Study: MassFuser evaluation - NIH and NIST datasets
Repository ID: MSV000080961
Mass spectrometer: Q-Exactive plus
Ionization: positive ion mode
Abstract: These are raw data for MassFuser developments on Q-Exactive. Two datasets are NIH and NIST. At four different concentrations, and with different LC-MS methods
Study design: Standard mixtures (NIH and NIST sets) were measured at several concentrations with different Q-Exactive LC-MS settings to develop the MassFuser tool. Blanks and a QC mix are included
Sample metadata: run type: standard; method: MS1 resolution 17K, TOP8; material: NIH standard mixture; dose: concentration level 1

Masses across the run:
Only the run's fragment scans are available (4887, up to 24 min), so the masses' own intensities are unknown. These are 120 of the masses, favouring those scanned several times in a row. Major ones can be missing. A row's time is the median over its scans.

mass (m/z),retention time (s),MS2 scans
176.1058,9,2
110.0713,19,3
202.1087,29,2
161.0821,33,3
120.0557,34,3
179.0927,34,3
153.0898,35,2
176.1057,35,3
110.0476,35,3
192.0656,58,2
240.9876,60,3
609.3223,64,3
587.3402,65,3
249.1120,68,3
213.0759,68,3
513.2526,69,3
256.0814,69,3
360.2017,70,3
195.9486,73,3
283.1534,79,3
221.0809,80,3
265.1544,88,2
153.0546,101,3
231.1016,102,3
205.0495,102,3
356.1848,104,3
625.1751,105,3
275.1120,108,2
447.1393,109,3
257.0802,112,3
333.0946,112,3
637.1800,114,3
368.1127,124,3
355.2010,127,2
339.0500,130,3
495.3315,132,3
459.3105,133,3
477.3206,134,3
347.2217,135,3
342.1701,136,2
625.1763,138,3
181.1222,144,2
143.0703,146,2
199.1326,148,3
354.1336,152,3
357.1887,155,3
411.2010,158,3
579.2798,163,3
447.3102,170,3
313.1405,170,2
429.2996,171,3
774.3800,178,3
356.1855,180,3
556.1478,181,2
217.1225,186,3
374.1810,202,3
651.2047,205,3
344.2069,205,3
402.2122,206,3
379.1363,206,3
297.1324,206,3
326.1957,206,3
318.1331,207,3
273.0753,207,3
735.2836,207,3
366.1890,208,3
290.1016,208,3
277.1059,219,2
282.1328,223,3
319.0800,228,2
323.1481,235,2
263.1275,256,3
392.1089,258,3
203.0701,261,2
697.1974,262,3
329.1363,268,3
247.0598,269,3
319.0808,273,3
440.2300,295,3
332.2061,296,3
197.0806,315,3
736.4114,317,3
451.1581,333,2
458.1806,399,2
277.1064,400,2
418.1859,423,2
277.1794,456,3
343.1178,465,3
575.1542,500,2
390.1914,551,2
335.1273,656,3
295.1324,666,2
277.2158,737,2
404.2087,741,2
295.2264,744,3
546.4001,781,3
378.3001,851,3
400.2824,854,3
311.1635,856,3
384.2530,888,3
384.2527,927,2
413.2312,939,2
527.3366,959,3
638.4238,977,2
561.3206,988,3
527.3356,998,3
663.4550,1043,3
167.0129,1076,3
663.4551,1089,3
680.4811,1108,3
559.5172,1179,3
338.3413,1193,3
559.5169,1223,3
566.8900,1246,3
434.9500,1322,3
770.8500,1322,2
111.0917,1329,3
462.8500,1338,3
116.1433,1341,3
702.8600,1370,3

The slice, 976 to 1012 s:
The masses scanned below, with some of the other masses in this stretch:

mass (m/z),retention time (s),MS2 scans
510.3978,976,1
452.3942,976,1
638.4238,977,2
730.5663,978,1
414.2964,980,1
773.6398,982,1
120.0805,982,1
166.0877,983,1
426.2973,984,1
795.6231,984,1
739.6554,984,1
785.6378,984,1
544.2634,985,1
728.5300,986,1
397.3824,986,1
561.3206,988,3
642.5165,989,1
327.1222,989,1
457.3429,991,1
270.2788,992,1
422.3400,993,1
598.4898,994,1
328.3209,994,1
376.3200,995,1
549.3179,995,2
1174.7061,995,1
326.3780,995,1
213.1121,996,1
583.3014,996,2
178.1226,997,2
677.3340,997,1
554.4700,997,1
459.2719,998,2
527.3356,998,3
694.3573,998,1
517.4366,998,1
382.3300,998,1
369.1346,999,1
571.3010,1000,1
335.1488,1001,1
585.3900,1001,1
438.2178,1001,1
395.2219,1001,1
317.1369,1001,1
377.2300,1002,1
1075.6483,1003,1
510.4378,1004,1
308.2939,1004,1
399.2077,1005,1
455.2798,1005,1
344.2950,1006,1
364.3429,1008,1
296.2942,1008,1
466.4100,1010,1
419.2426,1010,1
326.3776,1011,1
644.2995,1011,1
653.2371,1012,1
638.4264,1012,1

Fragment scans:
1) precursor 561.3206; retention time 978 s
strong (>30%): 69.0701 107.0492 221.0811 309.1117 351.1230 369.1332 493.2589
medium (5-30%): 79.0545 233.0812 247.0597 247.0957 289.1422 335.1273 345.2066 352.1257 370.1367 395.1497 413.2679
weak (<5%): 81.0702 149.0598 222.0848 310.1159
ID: Ion C35H45O6+, likely [M+H]+ of C35H44O6; structure open. Estimated probability 0.98. Likely class: Phenylpropanoic acids.
Candidates for C35H44O6 [M+H]+, with the chance of each: Brasiliensophyllic acid b, C=C(C)C1CC(CC2(CC=C(C)C)C(=O)C3=C(OC(C)C(C)C3=O)C(C(CC(=O)O)c3ccccc3)=C2O)C1(C)C: 0.29 | C=C(C)C(CC=C(C)C)CC1(CC=C(C)C)C(=O)C(C(CC(=O)O)c2ccccc2)=C(O)C2=C1OC(C)C(C)C2=O: 0.22 | other: 0.49
Peaks: m/z 69.0701 C5H9+ | m/z 79.0545 C6H7+ | m/z 81.0702 C6H9+ | m/z 107.0492 C7H7O+ | m/z 149.0598 C9H9O2+ | m/z 221.0811 C12H13O4+ | m/z 233.0812 C13H13O4+ | m/z 247.0597 C13H11O5+ | m/z 247.0957 C14H15O4+ | m/z 289.1422 C17H21O4+ | m/z 309.1117 C19H17O4+ | m/z 335.1273 C21H19O4+ | m/z 345.2066 C21H29O4+ | m/z 351.1230 C21H19O5+ | m/z 369.1332 C21H21O6+ (C14H24 lost) | m/z 395.1497 C23H23O6+ (C12H22 lost) | m/z 413.2679 C26H37O4+ (C9H8O2 lost) | m/z 493.2589 C30H37O6+ (C5H8 lost)

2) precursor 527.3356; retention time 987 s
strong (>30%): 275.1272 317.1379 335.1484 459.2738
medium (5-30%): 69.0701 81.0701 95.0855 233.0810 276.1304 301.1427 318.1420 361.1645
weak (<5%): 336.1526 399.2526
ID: Ion C32H47O6+, likely [M+H]+ of C32H46O6; structure open. Estimated probability 0.93.
Candidates for C32H46O6 [M+H]+, with the chance of each: C=C(C)C(CC=C(C)C)CC1(CC=C(C)C)C(=O)C2=C(OC(C)C(C)C2=O)C(C(CCC)CC(=O)O)=C1O: 0.48 | C=C(C)C1C(CC2(CC=C(C)C)C(=O)C(C(CCC)CC(=O)O)=C3OC(C)(C)CC(=O)C3=C2O)CC1(C)C: 0.16 | C=C(C)CCC(CC1(CC=C(C)C)C(=O)C(C(CCC)CC(=O)O)=C(O)C2=C1OC(C)C(C)C2=O)C(=C)C: 0.12 | C=C(C)C1CC(CC2(CC=C(C)C)C(=O)C3=C(OC(C)C(C)C3=O)C(C(CCC)CC(=O)O)=C2O)C1(C)C: 0.05 | other: 0.19
Peaks: m/z 69.0701 C5H9+ | m/z 81.0701 C6H9+ | m/z 95.0855 C7H11+ | m/z 233.0810 C13H13O4+ | m/z 275.1272 C16H19O4+ | m/z 301.1427 C18H21O4+ | m/z 317.1379 C18H21O5+ | m/z 335.1484 C18H23O6+ (C14H24 lost) | m/z 361.1645 C20H25O6+ (C12H22 lost) | m/z 399.2526 C25H35O4+ (C7H12O2 lost) | m/z 459.2738 C27H39O6+ (C5H8 lost)

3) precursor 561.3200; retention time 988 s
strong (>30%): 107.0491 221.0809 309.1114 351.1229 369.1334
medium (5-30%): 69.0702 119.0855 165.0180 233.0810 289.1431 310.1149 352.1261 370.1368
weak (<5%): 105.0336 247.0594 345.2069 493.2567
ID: Ion C35H45O6+, likely [M+H]+ of C35H44O6; structure open. Estimated probability 0.99. Likely class: Phenylpropanoic acids.
Candidates for C35H44O6 [M+H]+, with the chance of each: Brasiliensophyllic acid b, C=C(C)C1CC(CC2(CC=C(C)C)C(=O)C3=C(OC(C)C(C)C3=O)C(C(CC(=O)O)c3ccccc3)=C2O)C1(C)C: 0.29 | C=C(C)C(CC=C(C)C)CC1(CC=C(C)C)C(=O)C(C(CC(=O)O)c2ccccc2)=C(O)C2=C1OC(C)C(C)C2=O: 0.22 | other: 0.49
Peaks: m/z 69.0702 C5H9+ | m/z 105.0336 C7H5O+ | m/z 107.0491 C7H7O+ | m/z 119.0855 C9H11+ | m/z 165.0180 C8H5O4+ | m/z 221.0809 C12H13O4+ | m/z 233.0810 C13H13O4+ | m/z 247.0594 C13H11O5+ | m/z 289.1431 C17H21O4+ | m/z 309.1114 C19H17O4+ | m/z 345.2069 C21H29O4+ | m/z 351.1229 C21H19O5+ | m/z 369.1334 C21H21O6+ (C14H24 lost) | m/z 493.2567 C30H37O6+ (C5H8 lost)

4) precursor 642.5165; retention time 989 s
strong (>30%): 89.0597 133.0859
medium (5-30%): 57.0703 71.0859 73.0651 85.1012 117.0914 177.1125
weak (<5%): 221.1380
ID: Ion C33H72NO10+, likely [M+NH4]+ of C33H68O10; structure open. Estimated probability 0.98.
Peaks: m/z 57.0703 C4H9+ | m/z 71.0859 C5H11+ | m/z 73.0651 C4H9O+ | m/z 85.1012 C6H13+ | m/z 89.0597 C4H9O2+ | m/z 117.0914 C6H13O2+ | m/z 133.0859 C6H13O3+ | m/z 177.1125 C8H17O4+ | m/z 221.1380 C10H21O5+

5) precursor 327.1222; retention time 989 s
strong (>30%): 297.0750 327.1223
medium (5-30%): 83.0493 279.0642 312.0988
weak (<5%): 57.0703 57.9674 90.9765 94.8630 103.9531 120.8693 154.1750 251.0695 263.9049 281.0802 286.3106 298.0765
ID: Ion formula probably C19H19O5+. Estimated probability 0.53.
Peaks: m/z 57.0703 C4H9+ | m/z 83.0493 C5H7O+ | m/z 251.0695 C16H11O3+ (C3H8O2 lost) | m/z 279.0642 C17H11O4+ | m/z 281.0802 C17H13O4+ (C2H6O lost) | m/z 297.0750 C17H13O5+ (C2H6 lost) | m/z 312.0988 C18H16O5+• | m/z 327.1223 C19H19O5+ (precursor)

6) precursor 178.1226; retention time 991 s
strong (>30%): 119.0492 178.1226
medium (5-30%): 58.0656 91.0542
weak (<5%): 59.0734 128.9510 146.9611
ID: The ion is C11H16NO+. Estimated probability 1.00.
Candidates for C11H16NO [M]+, with the chance of each: (3-formylphenyl)methyl-trimethylazanium, C[N+](C)(C)Cc1cccc(C=O)c1: 0.34 | (2-formylphenyl)methyl-trimethylazanium, C[N+](C)(C)Cc1ccccc1C=O: 0.27 | trimethyl(phenacyl)azanium, C[N+](C)(C)CC(=O)c1ccccc1: 0.16 | (4-formylphenyl)methyl-trimethylazanium, C[N+](C)(C)Cc1ccc(C=O)cc1: 0.04 | other: 0.19
Peaks: m/z 58.0656 C3H8N+ (C8H8O lost) | m/z 91.0542 C7H7+ (C4H9NO lost) | m/z 119.0492 C8H7O+ (C3H9N lost) | m/z 178.1226 C11H16NO+ (precursor)

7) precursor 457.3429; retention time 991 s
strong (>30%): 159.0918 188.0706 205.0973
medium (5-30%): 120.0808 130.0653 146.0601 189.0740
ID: Level 2: C28H44N2O3 | [M+H]+ | CCCCCCCCCCCCCCCCC(=O)NC(Cc1c[nH]c2ccccc12)C(=O)O Chain, branch and double-bond positions are not determined.
Peaks: m/z 120.0808 C8H10N+ | m/z 130.0653 C9H8N+ | m/z 146.0601 C9H8NO+ | m/z 159.0918 C10H11N2+ | m/z 188.0706 C11H10NO2+ | m/z 205.0973 C11H13N2O2+

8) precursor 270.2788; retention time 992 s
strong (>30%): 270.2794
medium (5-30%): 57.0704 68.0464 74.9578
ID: The ion is C17H36NO+. Estimated probability 0.96.
Peaks: m/z 57.0704 C4H9+ | m/z 270.2794 C17H36NO+ (precursor)

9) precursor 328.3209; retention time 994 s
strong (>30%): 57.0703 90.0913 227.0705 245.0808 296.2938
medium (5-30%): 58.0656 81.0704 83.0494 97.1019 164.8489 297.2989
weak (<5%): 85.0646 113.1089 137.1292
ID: The ion is C20H42NO2+. Estimated probability 1.00.
Peaks: m/z 57.0703 C4H9+ | m/z 58.0656 C3H8N+ | m/z 81.0704 C6H9+ | m/z 83.0494 C5H7O+ | m/z 85.0646 C5H9O+ | m/z 90.0913 C4H12NO+ | m/z 97.1019 C7H13+ | m/z 296.2938 C19H38NO+ (CH4O lost)

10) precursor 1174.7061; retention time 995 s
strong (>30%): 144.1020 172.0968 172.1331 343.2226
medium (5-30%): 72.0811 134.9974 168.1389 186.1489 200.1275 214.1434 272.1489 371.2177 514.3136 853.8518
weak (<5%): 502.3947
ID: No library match. No formula scored well. By mass alone: 168.1389 C10H18NO+, 144.1020 C7H14NO2+, 72.0811 C4H10N+.

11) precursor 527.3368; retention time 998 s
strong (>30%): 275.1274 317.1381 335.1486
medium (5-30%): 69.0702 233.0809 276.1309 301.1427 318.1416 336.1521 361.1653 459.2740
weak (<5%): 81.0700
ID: Ion C32H47O6+, likely [M+H]+ of C32H46O6; structure open. Estimated probability 0.94.
Candidates for C32H46O6 [M+H]+, with the chance of each: C=C(C)C(CC=C(C)C)CC1(CC=C(C)C)C(=O)C2=C(OC(C)C(C)C2=O)C(C(CCC)CC(=O)O)=C1O: 0.48 | C=C(C)C1C(CC2(CC=C(C)C)C(=O)C(C(CCC)CC(=O)O)=C3OC(C)(C)CC(=O)C3=C2O)CC1(C)C: 0.16 | C=C(C)CCC(CC1(CC=C(C)C)C(=O)C(C(CCC)CC(=O)O)=C(O)C2=C1OC(C)C(C)C2=O)C(=C)C: 0.12 | C=C(C)C1CC(CC2(CC=C(C)C)C(=O)C3=C(OC(C)C(C)C3=O)C(C(CCC)CC(=O)O)=C2O)C1(C)C: 0.05 | other: 0.19
Peaks: m/z 69.0702 C5H9+ | m/z 81.0700 C6H9+ | m/z 233.0809 C13H13O4+ | m/z 275.1274 C16H19O4+ | m/z 301.1427 C18H21O4+ | m/z 317.1381 C18H21O5+ | m/z 335.1486 C18H23O6+ (C14H24 lost) | m/z 361.1653 C20H25O6+ (C12H22 lost) | m/z 459.2740 C27H39O6+ (C5H8 lost)

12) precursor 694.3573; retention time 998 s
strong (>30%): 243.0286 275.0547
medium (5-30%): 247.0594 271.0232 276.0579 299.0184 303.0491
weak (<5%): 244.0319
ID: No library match. Ranked ion formulas (unconfirmed): C39H52NO10+ 0.38.

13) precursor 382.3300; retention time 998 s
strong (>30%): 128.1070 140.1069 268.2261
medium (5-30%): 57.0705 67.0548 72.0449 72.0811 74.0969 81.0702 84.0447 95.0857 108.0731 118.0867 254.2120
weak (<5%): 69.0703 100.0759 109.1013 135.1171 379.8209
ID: Ion formula probably C23H44NO3+. Estimated probability 0.76.
Peaks: m/z 57.0705 C4H9+ | m/z 67.0548 C5H7+ | m/z 69.0703 C5H9+ | m/z 72.0449 C3H6NO+ | m/z 72.0811 C4H10N+ | m/z 74.0969 C4H12N+ | m/z 81.0702 C6H9+ | m/z 84.0447 C4H6NO+ | m/z 95.0857 C7H11+ | m/z 100.0759 C5H10NO+ | m/z 109.1013 C8H13+ | m/z 118.0867 C5H12NO2+ | m/z 128.1070 C7H14NO+ | m/z 135.1171 C10H15+ | m/z 140.1069 C8H14NO+ | m/z 254.2120 C15H28NO2+ (C8H16O lost) | m/z 268.2261 C16H30NO2+ (C7H14O lost)

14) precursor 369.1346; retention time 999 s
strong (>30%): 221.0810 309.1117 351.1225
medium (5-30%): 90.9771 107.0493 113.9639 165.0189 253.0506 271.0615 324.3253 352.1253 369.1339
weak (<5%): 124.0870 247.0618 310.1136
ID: Ion C21H21O6+, likely [M+H]+ of C21H20O6; structure open. Estimated probability 0.91.
Peaks: m/z 107.0493 C7H7O+ | m/z 165.0189 C8H5O4+ | m/z 221.0810 C12H13O4+ (C9H8O2 lost) | m/z 253.0506 C15H9O4+ (C6H12O2 lost) | m/z 271.0615 C15H11O5+ (C6H10O lost) | m/z 309.1117 C19H17O4+ (C2H4O2 lost) | m/z 351.1225 C21H19O5+ (H2O lost) | m/z 369.1339 C21H21O6+ (precursor)

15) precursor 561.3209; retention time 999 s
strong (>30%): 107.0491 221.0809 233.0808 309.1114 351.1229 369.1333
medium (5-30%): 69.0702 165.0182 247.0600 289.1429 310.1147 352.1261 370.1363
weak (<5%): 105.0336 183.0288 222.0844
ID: Ion C35H45O6+, likely [M+H]+ of C35H44O6; structure open. Estimated probability 0.99.
Candidates for C35H44O6 [M+H]+, with the chance of each: Brasiliensophyllic acid b, C=C(C)C1CC(CC2(CC=C(C)C)C(=O)C3=C(OC(C)C(C)C3=O)C(C(CC(=O)O)c3ccccc3)=C2O)C1(C)C: 0.29 | C=C(C)C(CC=C(C)C)CC1(CC=C(C)C)C(=O)C(C(CC(=O)O)c2ccccc2)=C(O)C2=C1OC(C)C(C)C2=O: 0.22 | other: 0.49
Peaks: m/z 69.0702 C5H9+ | m/z 105.0336 C7H5O+ | m/z 107.0491 C7H7O+ | m/z 165.0182 C8H5O4+ | m/z 183.0288 C8H7O5+ | m/z 221.0809 C12H13O4+ | m/z 233.0808 C13H13O4+ | m/z 247.0600 C13H11O5+ | m/z 289.1429 C17H21O4+ | m/z 309.1114 C19H17O4+ | m/z 351.1229 C21H19O5+ | m/z 369.1333 C21H21O6+ (C14H24 lost)

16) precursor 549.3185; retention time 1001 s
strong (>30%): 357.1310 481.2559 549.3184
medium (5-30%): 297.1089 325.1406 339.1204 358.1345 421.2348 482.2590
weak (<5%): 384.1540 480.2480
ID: This mass peaks at the same time as that of scan 2, and together they fit one molecule, C32H46O6, as [M+H]+ there and [M+Na]+ here. [M+Na]+ of C32H46O6; a weak lead is C=C(C)C(CC=C(C)C)CC1(CC=C(C)C)C(=O)C2=C(OC(C)C(C)C2=O)C(C(CCC)CC(=O)O)=C1O or something close to it. Estimated probability 0.52.
Candidates for C32H46O6 [M+Na]+, with the chance of each: C=C(C)C(CC=C(C)C)CC1(CC=C(C)C)C(=O)C2=C(OC(C)C(C)C2=O)C(C(CCC)CC(=O)O)=C1O: 0.12 | C=C(C)CCC1(CC2CC(C(=C)C)C2(C)C)C(=O)C2=C(OC(C)C(C)C2=O)C(C(CCC)CC(=O)O)=C1O: 0.12 | C=C(C)C1C(CC2(CC=C(C)C)C(=O)C(C(CCC)CC(=O)O)=C3OC(C)(C)CC(=O)C3=C2O)CC1(C)C: 0.07 | C=C(C)CCC(CC1(CC=C(C)C)C(=O)C(C(CCC)CC(=O)O)=C(O)C2=C1OC(C)C(C)C2=O)C(=C)C: 0.06 | other: 0.63
Peaks: m/z 297.1089 C16H18NaO4+ | m/z 325.1406 C18H22NaO4+ | m/z 339.1204 C18H20NaO5+ | m/z 357.1310 C18H22NaO6+ (C14H24 lost) | m/z 421.2348 C25H34NaO4+ (C7H12O2 lost) | m/z 481.2559 C27H38NaO6+ (C5H8 lost) | m/z 549.3184 C32H46NaO6+ (precursor)

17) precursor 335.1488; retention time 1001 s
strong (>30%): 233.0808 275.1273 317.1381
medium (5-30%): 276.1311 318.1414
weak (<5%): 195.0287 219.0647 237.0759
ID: Ion formula probably C18H23O6+. Estimated probability 0.70.
Peaks: m/z 195.0287 C9H7O5+ (C9H16O lost) | m/z 219.0647 C12H11O4+ (C6H12O2 lost) | m/z 233.0808 C13H13O4+ (C5H10O2 lost) | m/z 237.0759 C12H13O5+ (C6H10O lost) | m/z 275.1273 C16H19O4+ (C2H4O2 lost) | m/z 317.1381 C18H21O5+ (H2O lost)

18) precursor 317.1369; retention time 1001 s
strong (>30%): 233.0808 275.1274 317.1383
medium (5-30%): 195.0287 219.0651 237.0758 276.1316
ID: Ion C18H21O5+, likely [M+H]+ of C18H20O5; structure open. Estimated probability 0.93.
Peaks: m/z 195.0287 C9H7O5+ (C9H14 lost) | m/z 219.0651 C12H11O4+ (C6H10O lost) | m/z 233.0808 C13H13O4+ (C5H8O lost) | m/z 237.0758 C12H13O5+ (C6H8 lost) | m/z 275.1274 C16H19O4+ (C2H2O lost) | m/z 317.1383 C18H21O5+ (precursor)

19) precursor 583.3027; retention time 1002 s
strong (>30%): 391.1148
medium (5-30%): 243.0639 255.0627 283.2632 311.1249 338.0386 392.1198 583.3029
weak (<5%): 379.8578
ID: Ion C35H44NaO6+, likely [M+Na]+ of C35H44O6; structure open. Estimated probability 0.92.
Peaks: m/z 255.0627 C13H12NaO4+ | m/z 283.2632 C18H35O2+ | m/z 311.1249 C17H20NaO4+ | m/z 391.1148 C21H20NaO6+ (C14H24 lost) | m/z 583.3029 C35H44NaO6+ (precursor)

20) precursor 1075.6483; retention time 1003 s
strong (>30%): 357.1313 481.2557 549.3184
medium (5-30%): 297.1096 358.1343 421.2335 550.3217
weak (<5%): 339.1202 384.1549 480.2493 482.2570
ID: This mass peaks at the same time as that of scan 2, and the two masses fit one molecule, C32H46O6, as [M+H]+ there and [2M+Na]+ here. [2M+Na]+ of C32H46O6; a weak lead is C=C(C)C(CC=C(C)C)CC1(CC=C(C)C)C(=O)C2=C(OC(C)C(C)C2=O)C(C(CCC)CC(=O)O)=C1O or something close to it. This ion alone may not settle the call. Estimated probability 0.51.
Peaks: m/z 297.1096 C16H18NaO4+ | m/z 339.1202 C18H20NaO5+ | m/z 421.2335 C25H34NaO4+ | m/z 481.2557 C27H38NaO6+

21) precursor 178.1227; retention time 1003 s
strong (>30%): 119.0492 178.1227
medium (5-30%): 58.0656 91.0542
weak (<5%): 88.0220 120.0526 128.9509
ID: The ion is C11H16NO+. Estimated probability 1.00. Likely class: Benzene and substituted derivatives.
Candidates for C11H16NO [M]+, with the chance of each: (3-formylphenyl)methyl-trimethylazanium, C[N+](C)(C)Cc1cccc(C=O)c1: 0.34 | (2-formylphenyl)methyl-trimethylazanium, C[N+](C)(C)Cc1ccccc1C=O: 0.27 | trimethyl(phenacyl)azanium, C[N+](C)(C)CC(=O)c1ccccc1: 0.16 | (4-formylphenyl)methyl-trimethylazanium, C[N+](C)(C)Cc1ccc(C=O)cc1: 0.04 | other: 0.19
Peaks: m/z 58.0656 C3H8N+ (C8H8O lost) | m/z 91.0542 C7H7+ (C4H9NO lost) | m/z 119.0492 C8H7O+ (C3H9N lost) | m/z 178.1227 C11H16NO+ (precursor)

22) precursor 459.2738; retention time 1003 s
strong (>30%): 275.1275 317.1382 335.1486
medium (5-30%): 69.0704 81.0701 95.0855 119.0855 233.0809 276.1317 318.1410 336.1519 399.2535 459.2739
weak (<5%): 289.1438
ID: Ion formula probably C27H39O6+. Estimated probability 0.85.
Peaks: m/z 69.0704 C5H9+ | m/z 81.0701 C6H9+ | m/z 95.0855 C7H11+ | m/z 119.0855 C9H11+ | m/z 233.0809 C13H13O4+ | m/z 275.1275 C16H19O4+ (C11H20O2 lost) | m/z 289.1438 C17H21O4+ (C10H18O2 lost) | m/z 317.1382 C18H21O5+ (C9H18O lost) | m/z 335.1486 C18H23O6+ (C9H16 lost) | m/z 399.2535 C25H35O4+ (C2H4O2 lost) | m/z 459.2739 C27H39O6+ (precursor)

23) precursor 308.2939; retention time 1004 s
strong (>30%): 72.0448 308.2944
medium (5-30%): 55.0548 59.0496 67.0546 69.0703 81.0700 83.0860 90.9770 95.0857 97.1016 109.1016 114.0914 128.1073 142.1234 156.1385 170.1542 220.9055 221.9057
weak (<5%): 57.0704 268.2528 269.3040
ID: A weak lead: FA 18:2 amide of dimethylamine, C20H37NO, [M+H]+. Estimated probability 0.57.
Peaks: m/z 55.0548 C4H7+ | m/z 57.0704 C4H9+ | m/z 59.0496 C3H7O+ | m/z 67.0546 C5H7+ | m/z 69.0703 C5H9+ | m/z 72.0448 C3H6NO+ | m/z 81.0700 C6H9+ | m/z 83.0860 C6H11+ | m/z 95.0857 C7H11+ | m/z 97.1016 C7H13+ | m/z 109.1016 C8H13+ (C12H25NO lost) | m/z 114.0914 C6H12NO+ (C14H26 lost) | m/z 128.1073 C7H14NO+ (C13H24 lost) | m/z 142.1234 C8H16NO+ (C12H22 lost) | m/z 156.1385 C9H18NO+ (C11H20 lost) | m/z 170.1542 C10H20NO+ (C10H18 lost) | m/z 308.2944 C20H38NO+ (precursor)

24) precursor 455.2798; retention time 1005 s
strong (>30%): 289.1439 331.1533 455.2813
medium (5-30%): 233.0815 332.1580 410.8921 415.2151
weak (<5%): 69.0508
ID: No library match. Ranked ion formulas (unconfirmed): C28H39O5+ 0.53. If right, neutral C28H38O5, [M+H]+. Assuming C28H39O5+: fragment formulas: 331.1533 C19H23O5+, 289.1439 C17H21O4+, 233.0815 C13H13O4+.

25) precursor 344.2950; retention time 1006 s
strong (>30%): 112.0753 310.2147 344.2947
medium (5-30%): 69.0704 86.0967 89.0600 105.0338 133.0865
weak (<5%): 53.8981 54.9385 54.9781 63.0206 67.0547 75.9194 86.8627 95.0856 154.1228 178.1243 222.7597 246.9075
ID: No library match. No formula scored well. By mass alone: 154.1228 C9H16NO+, 133.0865 C6H13O3+, 95.0856 C7H11+, 89.0600 C4H9O2+, 86.0967 C5H12N+, 69.0704 C5H9+, 67.0547 C5H7+.

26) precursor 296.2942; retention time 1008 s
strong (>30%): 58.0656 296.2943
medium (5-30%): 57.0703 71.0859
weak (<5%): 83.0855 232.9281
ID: The ion is C19H38NO+. Estimated probability 1.00.
Peaks: m/z 57.0703 C4H9+ | m/z 58.0656 C3H8N+ | m/z 71.0859 C5H11+ | m/z 83.0855 C6H11+ | m/z 296.2943 C19H38NO+ (precursor)

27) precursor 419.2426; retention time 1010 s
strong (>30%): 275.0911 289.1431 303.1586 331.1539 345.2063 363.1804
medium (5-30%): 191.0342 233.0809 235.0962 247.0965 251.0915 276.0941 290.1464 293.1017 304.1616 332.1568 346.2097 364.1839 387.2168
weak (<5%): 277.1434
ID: Ion C24H35O6+, likely [M+H]+ of C24H34O6; structure open. Estimated probability 0.99. Likely class: Benzopyrans.
Peaks: m/z 191.0342 C10H7O4+ | m/z 233.0809 C13H13O4+ (C11H22O2 lost) | m/z 235.0962 C13H15O4+ (C11H20O2 lost) | m/z 247.0965 C14H15O4+ (C10H20O2 lost) | m/z 251.0915 C13H15O5+ (C11H20O lost) | m/z 275.0911 C15H15O5+ (C9H20O lost) | m/z 277.1434 C16H21O4+ (C8H14O2 lost) | m/z 289.1431 C17H21O4+ (C7H14O2 lost) | m/z 293.1017 C15H17O6+ (C9H18 lost) | m/z 303.1586 C18H23O4+ (C6H12O2 lost) | m/z 331.1539 C19H23O5+ (C5H12O lost) | m/z 345.2063 C21H29O4+ (C3H6O2 lost) | m/z 363.1804 C20H27O6+ (C4H8 lost) | m/z 387.2168 C23H31O5+ (CH4O lost)

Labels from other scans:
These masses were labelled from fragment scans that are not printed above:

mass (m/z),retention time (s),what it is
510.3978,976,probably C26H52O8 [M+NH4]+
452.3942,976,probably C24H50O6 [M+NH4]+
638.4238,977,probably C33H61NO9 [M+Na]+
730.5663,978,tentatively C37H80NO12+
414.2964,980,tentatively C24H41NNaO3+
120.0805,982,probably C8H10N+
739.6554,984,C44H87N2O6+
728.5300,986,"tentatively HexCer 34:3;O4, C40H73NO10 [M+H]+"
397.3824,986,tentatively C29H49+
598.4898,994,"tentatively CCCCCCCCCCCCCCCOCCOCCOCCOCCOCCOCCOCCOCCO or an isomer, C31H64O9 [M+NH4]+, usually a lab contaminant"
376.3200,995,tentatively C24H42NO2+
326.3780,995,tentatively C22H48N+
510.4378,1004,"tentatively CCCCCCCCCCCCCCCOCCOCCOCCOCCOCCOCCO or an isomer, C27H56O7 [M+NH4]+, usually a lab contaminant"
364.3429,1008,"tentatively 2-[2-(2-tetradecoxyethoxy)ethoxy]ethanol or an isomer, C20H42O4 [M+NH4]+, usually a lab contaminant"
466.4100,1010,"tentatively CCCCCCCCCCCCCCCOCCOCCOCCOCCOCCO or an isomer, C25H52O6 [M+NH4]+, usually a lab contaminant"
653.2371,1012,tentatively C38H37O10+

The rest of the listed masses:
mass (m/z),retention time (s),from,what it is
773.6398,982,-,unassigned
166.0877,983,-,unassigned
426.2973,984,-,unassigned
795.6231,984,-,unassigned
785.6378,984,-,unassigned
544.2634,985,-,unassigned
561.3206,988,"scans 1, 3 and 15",probably C35H44O6 [M+H]+
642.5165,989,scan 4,probably C33H68O10 [M+NH4]+
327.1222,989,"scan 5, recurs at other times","tentatively C19H19O5+ (perhaps background, or a peak's tail)"
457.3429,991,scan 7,"putatively CCCCCCCCCCCCCCCCC(=O)NC(Cc1c[nH]c2ccccc12)C(=O)O or an isomer, C28H44N2O3 [M+H]+"
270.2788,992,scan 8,C17H36NO+
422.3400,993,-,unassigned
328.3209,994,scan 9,C20H42NO2+
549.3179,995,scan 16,"tentatively C=C(C)C(CC=C(C)C)CC1(CC=C(C)C)C(=O)C2=C(OC(C)C(C)C2=O)C(C(CCC)CC(=O)O)=C1O or an isomer, C32H46O6 [M+Na]+"
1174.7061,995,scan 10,unassigned
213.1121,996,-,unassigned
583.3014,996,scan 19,probably C35H44O6 [M+Na]+
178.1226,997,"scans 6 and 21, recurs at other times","C11H16NO+ (perhaps background, or a peak's tail)"
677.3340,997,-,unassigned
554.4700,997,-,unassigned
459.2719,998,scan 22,tentatively C27H39O6+
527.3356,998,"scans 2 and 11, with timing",probably [M+H]+ of the molecule that gives 549.3179 (C32H46O6)
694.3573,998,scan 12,unassigned
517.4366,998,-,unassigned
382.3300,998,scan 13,tentatively C23H44NO3+
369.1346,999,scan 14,probably C21H20O6 [M+H]+
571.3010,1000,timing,probably [M+2Na-H]+ of the molecule that gives 549.3179 (C32H46O6)
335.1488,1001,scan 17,tentatively C18H23O6+
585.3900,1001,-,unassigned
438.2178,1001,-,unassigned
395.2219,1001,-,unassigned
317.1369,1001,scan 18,probably C18H20O5 [M+H]+
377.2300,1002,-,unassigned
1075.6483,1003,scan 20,"tentatively C=C(C)C(CC=C(C)C)CC1(CC=C(C)C)C(=O)C2=C(OC(C)C(C)C2=O)C(C(CCC)CC(=O)O)=C1O or an isomer, C32H46O6 [2M+Na]+"
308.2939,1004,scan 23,"tentatively FA 18:2 amide of dimethylamine, C20H37NO [M+H]+"
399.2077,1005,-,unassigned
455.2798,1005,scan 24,unassigned
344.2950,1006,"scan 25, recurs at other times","unassigned (perhaps background, or a peak's tail)"
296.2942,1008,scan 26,C19H38NO+
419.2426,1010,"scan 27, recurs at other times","probably C24H34O6 [M+H]+ (perhaps background, or a peak's tail)"
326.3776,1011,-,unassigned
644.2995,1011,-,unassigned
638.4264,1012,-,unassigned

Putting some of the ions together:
- At 995 s, 3 masses probably come from one molecule, tentatively C=C(C)C(CC=C(C)C)CC1(CC=C(C)C)C(=O)C2=C(OC(C)C(C)C2=O)C(C(CCC)CC(=O)O)=C1O or an isomer (C32H46O6): 549.3179 [M+Na]+, 527.3356 [M+H]+ and 571.3010 [M+2Na-H]+.